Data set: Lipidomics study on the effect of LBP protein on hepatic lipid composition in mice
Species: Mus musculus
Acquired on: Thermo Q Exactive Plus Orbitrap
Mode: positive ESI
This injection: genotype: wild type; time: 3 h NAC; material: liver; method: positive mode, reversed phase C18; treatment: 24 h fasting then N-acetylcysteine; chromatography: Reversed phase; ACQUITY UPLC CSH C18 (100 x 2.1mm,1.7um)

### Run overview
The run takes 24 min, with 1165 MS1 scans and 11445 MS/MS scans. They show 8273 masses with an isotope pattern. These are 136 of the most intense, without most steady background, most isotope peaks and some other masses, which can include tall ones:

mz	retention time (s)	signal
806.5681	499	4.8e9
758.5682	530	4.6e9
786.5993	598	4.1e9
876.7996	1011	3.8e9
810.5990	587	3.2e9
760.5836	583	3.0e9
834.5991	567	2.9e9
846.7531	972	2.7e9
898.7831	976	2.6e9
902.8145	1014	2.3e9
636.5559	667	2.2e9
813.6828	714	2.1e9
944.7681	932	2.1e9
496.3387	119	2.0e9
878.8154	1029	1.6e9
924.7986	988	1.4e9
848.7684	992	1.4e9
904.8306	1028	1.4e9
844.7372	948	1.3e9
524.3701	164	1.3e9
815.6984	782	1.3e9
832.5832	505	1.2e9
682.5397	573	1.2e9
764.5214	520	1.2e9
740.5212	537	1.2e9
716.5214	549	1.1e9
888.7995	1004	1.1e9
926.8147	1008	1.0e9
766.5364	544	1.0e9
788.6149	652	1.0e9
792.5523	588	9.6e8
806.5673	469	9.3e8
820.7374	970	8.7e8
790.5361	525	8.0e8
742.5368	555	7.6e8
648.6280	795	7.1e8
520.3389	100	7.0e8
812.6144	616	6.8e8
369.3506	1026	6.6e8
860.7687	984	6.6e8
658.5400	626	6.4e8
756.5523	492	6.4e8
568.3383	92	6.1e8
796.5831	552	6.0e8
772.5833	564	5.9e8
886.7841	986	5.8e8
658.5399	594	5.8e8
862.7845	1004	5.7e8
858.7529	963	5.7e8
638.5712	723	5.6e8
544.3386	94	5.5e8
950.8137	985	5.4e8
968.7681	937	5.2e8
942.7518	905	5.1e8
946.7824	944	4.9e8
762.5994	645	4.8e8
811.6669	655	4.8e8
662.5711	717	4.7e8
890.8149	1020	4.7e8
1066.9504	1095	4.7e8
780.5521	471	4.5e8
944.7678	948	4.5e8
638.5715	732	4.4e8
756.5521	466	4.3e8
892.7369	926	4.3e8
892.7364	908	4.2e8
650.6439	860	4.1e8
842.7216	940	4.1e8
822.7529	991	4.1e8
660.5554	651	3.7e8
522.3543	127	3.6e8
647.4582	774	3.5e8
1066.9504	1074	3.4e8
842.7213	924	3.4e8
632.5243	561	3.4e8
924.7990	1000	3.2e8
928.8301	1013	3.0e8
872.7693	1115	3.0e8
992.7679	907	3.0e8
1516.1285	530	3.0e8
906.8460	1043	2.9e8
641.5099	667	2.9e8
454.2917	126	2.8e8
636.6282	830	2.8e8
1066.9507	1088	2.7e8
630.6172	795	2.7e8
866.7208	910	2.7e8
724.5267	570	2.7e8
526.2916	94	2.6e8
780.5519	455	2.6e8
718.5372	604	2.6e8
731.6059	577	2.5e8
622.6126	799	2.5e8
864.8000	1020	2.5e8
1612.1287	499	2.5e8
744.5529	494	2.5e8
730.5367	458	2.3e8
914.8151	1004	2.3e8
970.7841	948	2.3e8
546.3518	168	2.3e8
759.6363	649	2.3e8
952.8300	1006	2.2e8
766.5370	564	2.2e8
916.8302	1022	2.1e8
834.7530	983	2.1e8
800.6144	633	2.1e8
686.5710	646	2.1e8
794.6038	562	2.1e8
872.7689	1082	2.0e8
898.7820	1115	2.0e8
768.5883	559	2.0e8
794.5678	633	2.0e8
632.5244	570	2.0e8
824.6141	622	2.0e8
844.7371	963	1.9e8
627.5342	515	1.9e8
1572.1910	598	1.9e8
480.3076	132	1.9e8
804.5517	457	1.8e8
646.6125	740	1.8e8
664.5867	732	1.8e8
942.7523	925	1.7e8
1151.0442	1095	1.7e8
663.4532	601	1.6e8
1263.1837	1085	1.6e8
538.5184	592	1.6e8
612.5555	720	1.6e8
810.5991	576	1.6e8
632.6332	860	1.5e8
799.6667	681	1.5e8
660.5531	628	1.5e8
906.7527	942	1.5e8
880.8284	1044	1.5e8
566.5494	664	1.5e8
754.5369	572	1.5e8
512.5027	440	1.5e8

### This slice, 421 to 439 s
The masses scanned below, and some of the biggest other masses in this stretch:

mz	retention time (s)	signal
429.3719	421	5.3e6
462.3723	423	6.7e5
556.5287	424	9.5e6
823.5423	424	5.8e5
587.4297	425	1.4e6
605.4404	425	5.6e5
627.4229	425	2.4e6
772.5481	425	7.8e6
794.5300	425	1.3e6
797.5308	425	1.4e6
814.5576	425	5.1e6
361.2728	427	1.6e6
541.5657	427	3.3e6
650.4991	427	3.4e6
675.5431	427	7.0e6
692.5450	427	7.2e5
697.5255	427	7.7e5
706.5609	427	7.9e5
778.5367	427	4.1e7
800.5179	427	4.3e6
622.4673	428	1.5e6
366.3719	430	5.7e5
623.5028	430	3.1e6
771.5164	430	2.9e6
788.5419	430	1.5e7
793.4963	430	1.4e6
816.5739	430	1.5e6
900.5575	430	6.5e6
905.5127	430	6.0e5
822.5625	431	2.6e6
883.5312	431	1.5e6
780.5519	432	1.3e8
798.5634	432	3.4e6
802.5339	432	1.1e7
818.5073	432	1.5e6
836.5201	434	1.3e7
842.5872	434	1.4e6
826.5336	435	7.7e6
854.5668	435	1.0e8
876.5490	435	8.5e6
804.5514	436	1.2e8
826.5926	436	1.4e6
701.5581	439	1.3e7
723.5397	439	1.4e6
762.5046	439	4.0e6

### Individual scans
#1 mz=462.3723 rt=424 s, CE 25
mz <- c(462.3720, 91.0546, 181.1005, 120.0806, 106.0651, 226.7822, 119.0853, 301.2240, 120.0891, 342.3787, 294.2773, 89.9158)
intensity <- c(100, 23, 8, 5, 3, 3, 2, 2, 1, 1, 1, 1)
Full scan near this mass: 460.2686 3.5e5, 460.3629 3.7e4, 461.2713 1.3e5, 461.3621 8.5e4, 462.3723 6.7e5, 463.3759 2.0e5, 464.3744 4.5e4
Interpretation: Tentatively the lipid FA 18:1 amide of dibenzylamine (C32H47NO, [M+H]+).
Assigned peaks: 462.3720 = C32H48NO+ (precursor) | 120.0806 = C8H10N+ | 119.0853 = C9H11+ | 106.0651 = C7H8N+ | 91.0546 = C7H7+

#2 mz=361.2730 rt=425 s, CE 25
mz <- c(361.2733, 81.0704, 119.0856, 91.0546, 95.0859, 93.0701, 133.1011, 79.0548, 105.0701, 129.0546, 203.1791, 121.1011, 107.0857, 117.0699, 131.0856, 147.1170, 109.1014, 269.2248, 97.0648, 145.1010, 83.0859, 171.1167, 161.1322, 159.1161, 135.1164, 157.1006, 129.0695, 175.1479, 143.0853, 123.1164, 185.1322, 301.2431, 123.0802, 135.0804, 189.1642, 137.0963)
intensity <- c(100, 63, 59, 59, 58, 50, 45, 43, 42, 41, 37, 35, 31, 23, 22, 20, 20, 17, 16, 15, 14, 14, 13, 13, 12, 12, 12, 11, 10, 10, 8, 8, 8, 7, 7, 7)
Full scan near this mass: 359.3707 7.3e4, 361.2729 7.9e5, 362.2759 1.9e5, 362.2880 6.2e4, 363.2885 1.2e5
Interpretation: Composition C23H37O3+; not identified further.
Assigned peaks: 361.2733 = C23H37O3+ (precursor) | 203.1791 = C15H23+ | 189.1642 = C14H21+ | 185.1322 = C14H17+ | 175.1479 = C13H19+ | 171.1167 = C13H15+ | 161.1322 = C12H17+ | 157.1006 = C12H13+ | 147.1170 = C11H15+ | 145.1010 = C11H13+ | 143.0853 = C11H11+ | 137.0963 = C9H13O+ | 135.1164 = C10H15+ | 135.0804 = C9H11O+ | 133.1011 = C10H13+ | 131.0856 = C10H11+ | 129.0695 = C10H9+ | 129.0546 = C6H9O3+ | 123.1164 = C9H15+ | 123.0802 = C8H11O+ | 121.1011 = C9H13+ | 119.0856 = C9H11+ | 117.0699 = C9H9+ | 109.1014 = C8H13+ | 107.0857 = C8H11+ | 105.0701 = C8H9+ | 97.0648 = C6H9O+ | 95.0859 = C7H11+ | 93.0701 = C7H9+ | 91.0546 = C7H7+ | 83.0859 = C6H11+ | 81.0704 = C6H9+ | 79.0548 = C6H7+

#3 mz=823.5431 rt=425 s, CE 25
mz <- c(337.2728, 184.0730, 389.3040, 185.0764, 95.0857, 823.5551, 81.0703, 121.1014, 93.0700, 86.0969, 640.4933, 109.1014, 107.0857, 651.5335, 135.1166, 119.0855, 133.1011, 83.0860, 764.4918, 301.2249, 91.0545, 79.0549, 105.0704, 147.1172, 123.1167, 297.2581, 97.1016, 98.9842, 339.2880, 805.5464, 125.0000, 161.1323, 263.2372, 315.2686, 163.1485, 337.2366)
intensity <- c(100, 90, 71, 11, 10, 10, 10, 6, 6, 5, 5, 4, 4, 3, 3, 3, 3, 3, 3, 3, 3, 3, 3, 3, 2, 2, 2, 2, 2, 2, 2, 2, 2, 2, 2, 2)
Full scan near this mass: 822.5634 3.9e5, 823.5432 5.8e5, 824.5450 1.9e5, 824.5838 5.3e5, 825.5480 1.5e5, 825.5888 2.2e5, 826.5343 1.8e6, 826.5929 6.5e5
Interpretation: By mass alone: 121.1014 C9H13+, 95.0857 C7H11+, 93.0700 C7H9+, 81.0703 C6H9+. No confident formula. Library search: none.

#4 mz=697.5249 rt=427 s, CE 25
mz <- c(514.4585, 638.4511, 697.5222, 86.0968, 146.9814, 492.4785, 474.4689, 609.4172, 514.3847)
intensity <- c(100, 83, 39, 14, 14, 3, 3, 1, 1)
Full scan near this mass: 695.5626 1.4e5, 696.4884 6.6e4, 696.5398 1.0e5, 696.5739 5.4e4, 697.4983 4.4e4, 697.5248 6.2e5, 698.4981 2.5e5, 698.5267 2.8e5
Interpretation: [M+Na]+ of SM 32:1;O2, C37H75N2O6P.
Assigned peaks: 697.5222 = C37H75N2NaO6P+ (precursor) | 638.4511 = C34H66NNaO6P+ loss of C3H9N | 514.4585 = C32H61NNaO2+ | 146.9814 = C2H5NaO4P+ | 86.0968 = C5H12N+

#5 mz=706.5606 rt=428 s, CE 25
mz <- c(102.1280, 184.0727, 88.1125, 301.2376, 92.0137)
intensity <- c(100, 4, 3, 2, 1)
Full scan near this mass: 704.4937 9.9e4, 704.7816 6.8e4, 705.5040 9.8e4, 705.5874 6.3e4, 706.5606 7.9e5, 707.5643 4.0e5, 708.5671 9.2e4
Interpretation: By mass alone: 102.1280 C6H16N+. Ranked ion formulas (unconfirmed): C42H76NO7+, score 0.89. If right, neutral C42H75NO7, [M+H]+. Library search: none.

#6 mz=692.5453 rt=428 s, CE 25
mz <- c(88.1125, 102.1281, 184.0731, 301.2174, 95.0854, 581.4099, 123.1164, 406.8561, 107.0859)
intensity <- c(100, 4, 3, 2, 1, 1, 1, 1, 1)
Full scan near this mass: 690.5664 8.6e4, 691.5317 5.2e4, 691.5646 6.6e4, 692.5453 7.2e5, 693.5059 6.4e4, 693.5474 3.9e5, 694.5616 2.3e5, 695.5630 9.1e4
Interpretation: Ion C41H74NO7+; neutral C41H73NO7, RDBE 6; structure open.
Assigned peaks: 88.1125 = C5H14N+

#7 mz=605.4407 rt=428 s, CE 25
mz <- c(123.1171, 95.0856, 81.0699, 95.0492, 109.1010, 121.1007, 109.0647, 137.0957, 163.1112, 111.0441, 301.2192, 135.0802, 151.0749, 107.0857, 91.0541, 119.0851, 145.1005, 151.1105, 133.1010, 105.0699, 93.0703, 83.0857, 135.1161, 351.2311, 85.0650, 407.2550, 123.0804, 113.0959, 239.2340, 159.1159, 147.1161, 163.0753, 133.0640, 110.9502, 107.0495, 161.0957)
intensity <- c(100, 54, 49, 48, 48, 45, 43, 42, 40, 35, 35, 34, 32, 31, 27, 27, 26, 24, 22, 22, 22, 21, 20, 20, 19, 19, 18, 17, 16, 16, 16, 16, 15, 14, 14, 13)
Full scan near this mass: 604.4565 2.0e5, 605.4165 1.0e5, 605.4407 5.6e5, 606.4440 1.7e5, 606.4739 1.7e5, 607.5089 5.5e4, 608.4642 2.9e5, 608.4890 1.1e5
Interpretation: Best ion formula, uncertain: C36H61O7+. This ion alone may not settle the call.
Assigned peaks: 163.1112 = C11H15O+ | 163.0753 = C10H11O2+ | 161.0957 = C11H13O+ | 151.0749 = C9H11O2+ | 145.1005 = C11H13+ | 137.0957 = C9H13O+ | 135.1161 = C10H15+ | 135.0802 = C9H11O+ | 133.1010 = C10H13+ | 123.1171 = C9H15+ | 123.0804 = C8H11O+ | 121.1007 = C9H13+ | 119.0851 = C9H11+ | 113.0959 = C7H13O+ | 111.0441 = C6H7O2+ | 109.1010 = C8H13+ | 109.0647 = C7H9O+ | 107.0857 = C8H11+ | 107.0495 = C7H7O+ | 105.0699 = C8H9+ | 95.0856 = C7H11+ | 95.0492 = C6H7O+ | 93.0703 = C7H9+ | 91.0541 = C7H7+ | 85.0650 = C5H9O+ | 83.0857 = C6H11+ | 81.0699 = C6H9+

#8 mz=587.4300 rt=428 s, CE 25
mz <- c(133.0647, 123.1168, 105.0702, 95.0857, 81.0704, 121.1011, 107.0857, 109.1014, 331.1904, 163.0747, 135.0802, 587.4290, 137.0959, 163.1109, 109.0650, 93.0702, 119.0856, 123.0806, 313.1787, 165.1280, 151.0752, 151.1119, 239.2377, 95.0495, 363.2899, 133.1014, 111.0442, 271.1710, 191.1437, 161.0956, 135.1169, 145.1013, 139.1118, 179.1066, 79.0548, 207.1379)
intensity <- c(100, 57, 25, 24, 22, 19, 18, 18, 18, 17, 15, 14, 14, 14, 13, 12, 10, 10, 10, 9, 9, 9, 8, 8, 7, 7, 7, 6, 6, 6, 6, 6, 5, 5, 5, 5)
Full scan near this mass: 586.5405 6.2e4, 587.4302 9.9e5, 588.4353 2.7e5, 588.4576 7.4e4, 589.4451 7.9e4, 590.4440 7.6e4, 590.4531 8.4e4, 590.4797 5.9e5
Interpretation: Comes out with scan 7, and the two masses fit one molecule, C36H60O7, as [M+H]+ there and [M+H-H2O]+ here. So this ion is probably C36H59O6+.
Assigned peaks: 587.4290 = C36H59O6+ (precursor) | 363.2899 = C23H39O3+ | 331.1904 = C20H27O4+ | 271.1710 = C18H23O2+ | 239.2377 = C16H31O+ | 207.1379 = C13H19O2+ | 191.1437 = C13H19O+ | 179.1066 = C11H15O2+ | 165.1280 = C11H17O+ | 161.0956 = C11H13O+ | 151.1119 = C10H15O+ | 151.0752 = C9H11O2+ | 145.1013 = C11H13+ | 139.1118 = C9H15O+ | 137.0959 = C9H13O+ | 135.1169 = C10H15+ | 135.0802 = C9H11O+ | 133.1014 = C10H13+ | 133.0647 = C9H9O+ | 123.1168 = C9H15+ | 123.0806 = C8H11O+ | 121.1011 = C9H13+ | 119.0856 = C9H11+ | 111.0442 = C6H7O2+ | 109.1014 = C8H13+ | 109.0650 = C7H9O+ | 107.0857 = C8H11+ | 105.0702 = C8H9+ | 95.0857 = C7H11+ | 95.0495 = C6H7O+ | 93.0702 = C7H9+ | 81.0704 = C6H9+ | 79.0548 = C6H7+

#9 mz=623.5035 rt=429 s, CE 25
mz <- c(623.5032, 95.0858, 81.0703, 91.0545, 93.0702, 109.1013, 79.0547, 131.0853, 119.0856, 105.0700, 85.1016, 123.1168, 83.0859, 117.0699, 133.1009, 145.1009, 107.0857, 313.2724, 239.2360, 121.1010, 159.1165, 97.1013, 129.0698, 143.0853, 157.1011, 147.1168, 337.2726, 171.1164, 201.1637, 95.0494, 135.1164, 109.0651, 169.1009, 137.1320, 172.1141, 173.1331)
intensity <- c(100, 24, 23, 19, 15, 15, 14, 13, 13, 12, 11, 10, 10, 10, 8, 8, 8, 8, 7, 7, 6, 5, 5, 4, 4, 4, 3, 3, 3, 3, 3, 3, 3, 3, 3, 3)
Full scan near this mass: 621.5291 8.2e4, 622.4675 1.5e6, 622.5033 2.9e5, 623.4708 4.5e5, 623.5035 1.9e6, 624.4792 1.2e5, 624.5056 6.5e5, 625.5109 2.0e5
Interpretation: Likely formula C41H68O5 ([M+H-H2O]+, ion C41H67O4+). Likely class: Glycerolipids.
Assigned peaks: 623.5032 = C41H67O4+ (precursor) | 201.1637 = C15H21+ | 173.1331 = C13H17+ | 171.1164 = C13H15+ | 169.1009 = C13H13+ | 159.1165 = C12H15+ | 157.1011 = C12H13+ | 147.1168 = C11H15+ | 145.1009 = C11H13+ | 143.0853 = C11H11+ | 137.1320 = C10H17+ | 135.1164 = C10H15+ | 133.1009 = C10H13+ | 131.0853 = C10H11+ | 129.0698 = C10H9+ | 123.1168 = C9H15+ | 121.1010 = C9H13+ | 119.0856 = C9H11+ | 117.0699 = C9H9+ | 109.1013 = C8H13+ | 109.0651 = C7H9O+ | 107.0857 = C8H11+ | 105.0700 = C8H9+ | 97.1013 = C7H13+ | 95.0858 = C7H11+ | 95.0494 = C6H7O+ | 93.0702 = C7H9+ | 91.0545 = C7H7+ | 85.1016 = C6H13+ | 83.0859 = C6H11+ | 81.0703 = C6H9+ | 79.0547 = C6H7+

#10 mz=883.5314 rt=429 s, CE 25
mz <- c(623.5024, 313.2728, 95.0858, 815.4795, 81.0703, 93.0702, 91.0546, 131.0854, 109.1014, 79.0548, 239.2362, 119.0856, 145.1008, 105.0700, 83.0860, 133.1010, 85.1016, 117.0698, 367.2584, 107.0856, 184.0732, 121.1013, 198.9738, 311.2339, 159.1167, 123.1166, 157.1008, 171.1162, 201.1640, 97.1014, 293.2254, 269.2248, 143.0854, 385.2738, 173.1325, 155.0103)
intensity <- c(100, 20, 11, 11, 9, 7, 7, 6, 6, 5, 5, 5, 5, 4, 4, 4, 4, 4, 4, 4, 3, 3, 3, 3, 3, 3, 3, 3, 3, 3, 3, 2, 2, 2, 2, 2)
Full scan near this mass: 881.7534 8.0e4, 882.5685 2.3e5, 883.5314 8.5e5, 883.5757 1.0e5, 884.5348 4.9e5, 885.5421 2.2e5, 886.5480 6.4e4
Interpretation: [M+H]+ of PI 38:6, C47H79O13P.
Assigned peaks: 145.1008 = C11H13+ | 133.1010 = C10H13+ | 131.0854 = C10H11+ | 119.0856 = C9H11+ | 109.1014 = C8H13+ | 105.0700 = C8H9+ | 95.0858 = C7H11+ | 93.0702 = C7H9+ | 91.0546 = C7H7+ | 85.1016 = C6H13+ | 83.0860 = C6H11+ | 81.0703 = C6H9+ | 79.0548 = C6H7+

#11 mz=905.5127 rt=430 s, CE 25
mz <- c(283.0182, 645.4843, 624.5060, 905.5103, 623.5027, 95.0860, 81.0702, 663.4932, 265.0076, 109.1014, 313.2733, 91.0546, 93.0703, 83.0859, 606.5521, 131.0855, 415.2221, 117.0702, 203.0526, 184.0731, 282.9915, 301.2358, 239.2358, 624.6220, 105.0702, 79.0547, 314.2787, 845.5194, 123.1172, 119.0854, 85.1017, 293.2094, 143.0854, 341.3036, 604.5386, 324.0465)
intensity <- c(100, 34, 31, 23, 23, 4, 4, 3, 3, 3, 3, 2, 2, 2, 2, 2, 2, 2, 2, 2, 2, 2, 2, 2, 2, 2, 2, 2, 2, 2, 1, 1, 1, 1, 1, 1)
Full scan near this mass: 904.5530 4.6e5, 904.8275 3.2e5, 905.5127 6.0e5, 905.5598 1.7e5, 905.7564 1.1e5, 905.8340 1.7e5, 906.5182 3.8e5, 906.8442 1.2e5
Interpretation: Elutes with scan 10, and together they fit one molecule, C47H79O13P, as [M+H]+ there and [M+Na]+ here. [M+Na]+ of PI 38:6, C47H79O13P.
Assigned peaks: 905.5103 = C47H79NaO13P+ (precursor) | 283.0182 = C6H13NaO9P+ | 95.0860 = C7H11+

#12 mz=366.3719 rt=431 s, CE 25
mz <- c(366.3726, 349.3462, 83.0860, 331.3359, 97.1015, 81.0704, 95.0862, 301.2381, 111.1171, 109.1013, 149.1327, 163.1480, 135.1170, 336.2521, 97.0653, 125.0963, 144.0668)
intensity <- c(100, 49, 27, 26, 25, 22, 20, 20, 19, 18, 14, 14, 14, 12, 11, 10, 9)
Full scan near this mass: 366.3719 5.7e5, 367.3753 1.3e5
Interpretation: Composition C24H48NO+; not identified further.
Assigned peaks: 366.3726 = C24H48NO+ (precursor) | 349.3462 = C24H45O+ loss of NH3 | 331.3359 = C24H43+ loss of H2O + NH3 | 163.1480 = C12H19+ | 149.1327 = C11H17+ | 135.1170 = C10H15+ | 125.0963 = C8H13O+ | 111.1171 = C8H15+ | 109.1013 = C8H13+ | 97.1015 = C7H13+ | 97.0653 = C6H9O+ | 95.0862 = C7H11+ | 83.0860 = C6H11+ | 81.0704 = C6H9+

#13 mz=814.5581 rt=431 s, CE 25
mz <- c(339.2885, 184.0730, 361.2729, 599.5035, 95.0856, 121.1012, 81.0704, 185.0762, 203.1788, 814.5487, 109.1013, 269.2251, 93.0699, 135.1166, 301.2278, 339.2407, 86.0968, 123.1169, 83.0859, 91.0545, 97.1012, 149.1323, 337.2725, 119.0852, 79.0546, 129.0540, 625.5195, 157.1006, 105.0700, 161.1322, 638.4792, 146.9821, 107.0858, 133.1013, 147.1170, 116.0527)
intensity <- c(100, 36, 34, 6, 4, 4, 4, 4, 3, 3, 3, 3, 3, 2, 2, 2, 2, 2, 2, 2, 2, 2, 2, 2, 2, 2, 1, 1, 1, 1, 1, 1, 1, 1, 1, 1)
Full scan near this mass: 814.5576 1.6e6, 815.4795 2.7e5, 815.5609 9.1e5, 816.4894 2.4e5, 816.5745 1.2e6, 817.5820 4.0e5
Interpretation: Composition C44H81NO10P+; not identified further.

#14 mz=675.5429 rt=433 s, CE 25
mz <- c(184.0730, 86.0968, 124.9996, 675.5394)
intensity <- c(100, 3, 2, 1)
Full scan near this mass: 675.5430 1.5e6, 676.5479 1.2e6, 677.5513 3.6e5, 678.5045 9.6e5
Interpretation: Elutes with scan 4, and the two masses fit one molecule, C37H75N2O6P, as [M+Na]+ there and [M+H]+ here. So this ion is probably C37H76N2O6P+.
Assigned peaks: 675.5394 = C37H76N2O6P+ (precursor) | 184.0730 = C5H15NO4P+

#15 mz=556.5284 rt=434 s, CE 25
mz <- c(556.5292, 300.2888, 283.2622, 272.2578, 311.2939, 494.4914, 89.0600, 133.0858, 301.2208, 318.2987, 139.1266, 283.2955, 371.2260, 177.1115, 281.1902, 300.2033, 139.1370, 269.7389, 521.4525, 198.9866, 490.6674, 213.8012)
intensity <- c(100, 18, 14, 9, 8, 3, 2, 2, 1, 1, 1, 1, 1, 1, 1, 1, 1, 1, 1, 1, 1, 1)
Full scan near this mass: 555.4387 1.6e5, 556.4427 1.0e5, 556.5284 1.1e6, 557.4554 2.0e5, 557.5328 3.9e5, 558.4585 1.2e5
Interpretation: Composition C34H70NO4+; not identified further. A better scan would help confirm this.

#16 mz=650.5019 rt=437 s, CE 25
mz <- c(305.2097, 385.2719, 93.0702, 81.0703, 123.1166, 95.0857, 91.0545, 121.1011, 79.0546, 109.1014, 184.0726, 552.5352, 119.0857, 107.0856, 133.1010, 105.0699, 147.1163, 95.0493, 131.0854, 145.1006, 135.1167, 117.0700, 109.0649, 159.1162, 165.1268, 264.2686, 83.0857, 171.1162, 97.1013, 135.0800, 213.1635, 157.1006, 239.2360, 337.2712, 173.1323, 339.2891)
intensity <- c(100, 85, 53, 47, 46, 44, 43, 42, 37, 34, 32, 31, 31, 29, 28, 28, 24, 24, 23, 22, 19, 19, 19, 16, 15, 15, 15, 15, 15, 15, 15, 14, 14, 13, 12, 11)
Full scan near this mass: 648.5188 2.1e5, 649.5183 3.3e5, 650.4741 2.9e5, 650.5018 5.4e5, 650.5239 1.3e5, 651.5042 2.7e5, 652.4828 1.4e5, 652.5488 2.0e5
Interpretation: By mass alone: 173.1323 C13H17+, 135.1167 C10H15+, 133.1010 C10H13+, 131.0854 C10H11+, 123.1166 C9H15+, 121.1011 C9H13+, 119.0857 C9H11+, 117.0700 C9H9+, 109.1014 C8H13+, 109.0649 C7H9O+, 107.0856 C8H11+, 105.0699 C8H9+, 97.1013 C7H13+, 95.0857 C7H11+, 95.0493 C6H7O+, 93.0702 C7H9+, 91.0545 C7H7+, 83.0857 C6H11+, 81.0703 C6H9+, 79.0546 C6H7+. Commonly read as 91.0545 (benzyl or tropylium), though other structures fit. No confident formula. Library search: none.

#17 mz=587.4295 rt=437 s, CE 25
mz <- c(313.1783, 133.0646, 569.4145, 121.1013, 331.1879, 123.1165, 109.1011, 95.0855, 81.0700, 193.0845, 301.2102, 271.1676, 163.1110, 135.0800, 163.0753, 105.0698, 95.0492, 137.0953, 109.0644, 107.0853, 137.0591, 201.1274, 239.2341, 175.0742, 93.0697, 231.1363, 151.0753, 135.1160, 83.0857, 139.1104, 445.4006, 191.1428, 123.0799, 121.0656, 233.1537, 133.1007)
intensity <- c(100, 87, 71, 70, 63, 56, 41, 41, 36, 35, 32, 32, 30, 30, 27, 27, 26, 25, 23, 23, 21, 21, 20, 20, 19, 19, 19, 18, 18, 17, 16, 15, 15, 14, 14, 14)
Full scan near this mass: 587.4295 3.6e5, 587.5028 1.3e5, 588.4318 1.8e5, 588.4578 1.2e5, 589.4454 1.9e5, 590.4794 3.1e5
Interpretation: Elutes with scan 7, and the two masses fit one molecule, C36H60O7, as [M+H]+ there and [M+H-H2O]+ here. The ion is then C36H59O6+.
Assigned peaks: 233.1537 = C15H21O2+ | 201.1274 = C14H17O+ | 191.1428 = C13H19O+ | 163.0753 = C10H11O2+ | 151.0753 = C9H11O2+ | 137.0591 = C8H9O2+ | 135.0800 = C9H11O+ | 133.1007 = C10H13+ | 133.0646 = C9H9O+ | 123.1165 = C9H15+ | 123.0799 = C8H11O+ | 121.1013 = C9H13+ | 121.0656 = C8H9O+ | 109.1011 = C8H13+ | 109.0644 = C7H9O+ | 107.0853 = C8H11+ | 105.0698 = C8H9+ | 95.0855 = C7H11+ | 95.0492 = C6H7O+ | 93.0697 = C7H9+ | 83.0857 = C6H11+ | 81.0700 = C6H9+

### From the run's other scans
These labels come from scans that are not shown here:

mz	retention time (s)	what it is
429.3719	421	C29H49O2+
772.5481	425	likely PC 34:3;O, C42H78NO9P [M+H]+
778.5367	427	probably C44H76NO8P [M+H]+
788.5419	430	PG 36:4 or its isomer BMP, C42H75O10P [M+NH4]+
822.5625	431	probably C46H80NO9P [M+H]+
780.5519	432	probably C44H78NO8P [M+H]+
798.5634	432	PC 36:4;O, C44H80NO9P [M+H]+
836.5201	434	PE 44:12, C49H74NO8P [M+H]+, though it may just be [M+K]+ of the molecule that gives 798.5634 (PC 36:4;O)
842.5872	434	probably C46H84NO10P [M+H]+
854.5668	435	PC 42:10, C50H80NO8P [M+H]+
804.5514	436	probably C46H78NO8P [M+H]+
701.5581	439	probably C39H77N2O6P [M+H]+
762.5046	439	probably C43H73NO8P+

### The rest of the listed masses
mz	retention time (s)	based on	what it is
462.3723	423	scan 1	tentatively FA 18:1 amide of dibenzylamine, C32H47NO [M+H]+, usually a lab contaminant
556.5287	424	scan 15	probably C34H70NO4+
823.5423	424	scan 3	unknown
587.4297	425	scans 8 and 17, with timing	probably [M+H-H2O]+ of the molecule that gives 605.4404 (tentatively C36H60O7)
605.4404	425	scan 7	tentatively C36H61O7+, which with 627.4229 and 587.4297 fits [M+H]+ of C36H60O7
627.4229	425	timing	probably [M+Na]+ of the molecule that gives 605.4404 (tentatively C36H60O7)
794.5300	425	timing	probably [M+Na]+ of the molecule that gives 772.5481 (likely PC 34:3;O)
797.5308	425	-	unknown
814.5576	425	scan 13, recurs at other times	probably C44H81NO10P+ (perhaps background, or a peak's tail)
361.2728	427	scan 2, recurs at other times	C23H37O3+ (perhaps background, or a peak's tail)
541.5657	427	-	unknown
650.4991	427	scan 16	unknown
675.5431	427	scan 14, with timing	probably [M+H]+ of the molecule that gives 697.5255 (SM 32:1;O2)
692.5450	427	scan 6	C41H74NO7+
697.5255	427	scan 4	SM 32:1;O2, C37H75N2O6P [M+Na]+
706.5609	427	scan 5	unknown
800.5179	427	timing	probably [M+Na]+ of the molecule that gives 778.5367 (C44H76NO8P)
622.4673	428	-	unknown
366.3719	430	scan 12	C24H48NO+
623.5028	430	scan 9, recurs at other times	probably C41H68O5 [M+H-H2O]+ (perhaps background, or a peak's tail)
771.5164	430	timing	probably [M+H]+ of the molecule that gives 788.5419 (PG 36:4 or its isomer BMP)
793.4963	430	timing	probably [M+Na]+ of the molecule that gives 788.5419 (PG 36:4 or its isomer BMP)
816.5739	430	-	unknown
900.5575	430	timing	probably [M+NH4]+ of the molecule that gives 883.5312 (PI 38:6)
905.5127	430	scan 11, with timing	probably [M+Na]+ of the molecule that gives 883.5312 (PI 38:6)
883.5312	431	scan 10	PI 38:6, C47H79O13P [M+H]+
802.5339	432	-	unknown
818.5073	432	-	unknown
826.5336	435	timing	probably [M+Na]+ of the molecule that gives 804.5514 (C46H78NO8P)
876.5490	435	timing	probably [M+Na]+ of the molecule that gives 854.5668 (PC 42:10)
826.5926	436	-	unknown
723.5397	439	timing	probably [M+Na]+ of the molecule that gives 701.5581 (C39H77N2O6P)

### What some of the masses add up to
- At 425 s, 2 masses probably come from one molecule, likely PC 34:3;O (C42H78NO9P): 772.5481 [M+H]+ and 794.5300 [M+Na]+.
- At 425 s, 3 masses probably come from one molecule, C36H60O7: 605.4404 [M+H]+, 627.4229 [M+Na]+ and 587.4297 [M+H-H2O]+.
- At 427 s, 2 masses probably come from one molecule, SM 32:1;O2 (C37H75N2O6P): 697.5255 [M+Na]+ and 675.5431 [M+H]+.
- At 427 s, 2 masses probably come from one molecule, C44H76NO8P: 778.5367 [M+H]+ and 800.5179 [M+Na]+.
- At 430 s, 3 masses probably come from one molecule, PG 36:4 or its isomer BMP (C42H75O10P): 788.5419 [M+NH4]+, 771.5164 [M+H]+ and 793.4963 [M+Na]+.
- At 431 s, 3 masses probably come from one molecule, PI 38:6 (C47H79O13P): 883.5312 [M+H]+, 905.5127 [M+Na]+ and 900.5575 [M+NH4]+.
- At 435 s, 2 masses probably come from one molecule, PC 42:10 (C50H80NO8P): 854.5668 [M+H]+ and 876.5490 [M+Na]+.
- At 436 s, 2 masses probably come from one molecule, C46H78NO8P: 804.5514 [M+H]+ and 826.5336 [M+Na]+.
- At 439 s, 2 masses probably come from one molecule, C39H77N2O6P: 701.5581 [M+H]+ and 723.5397 [M+Na]+.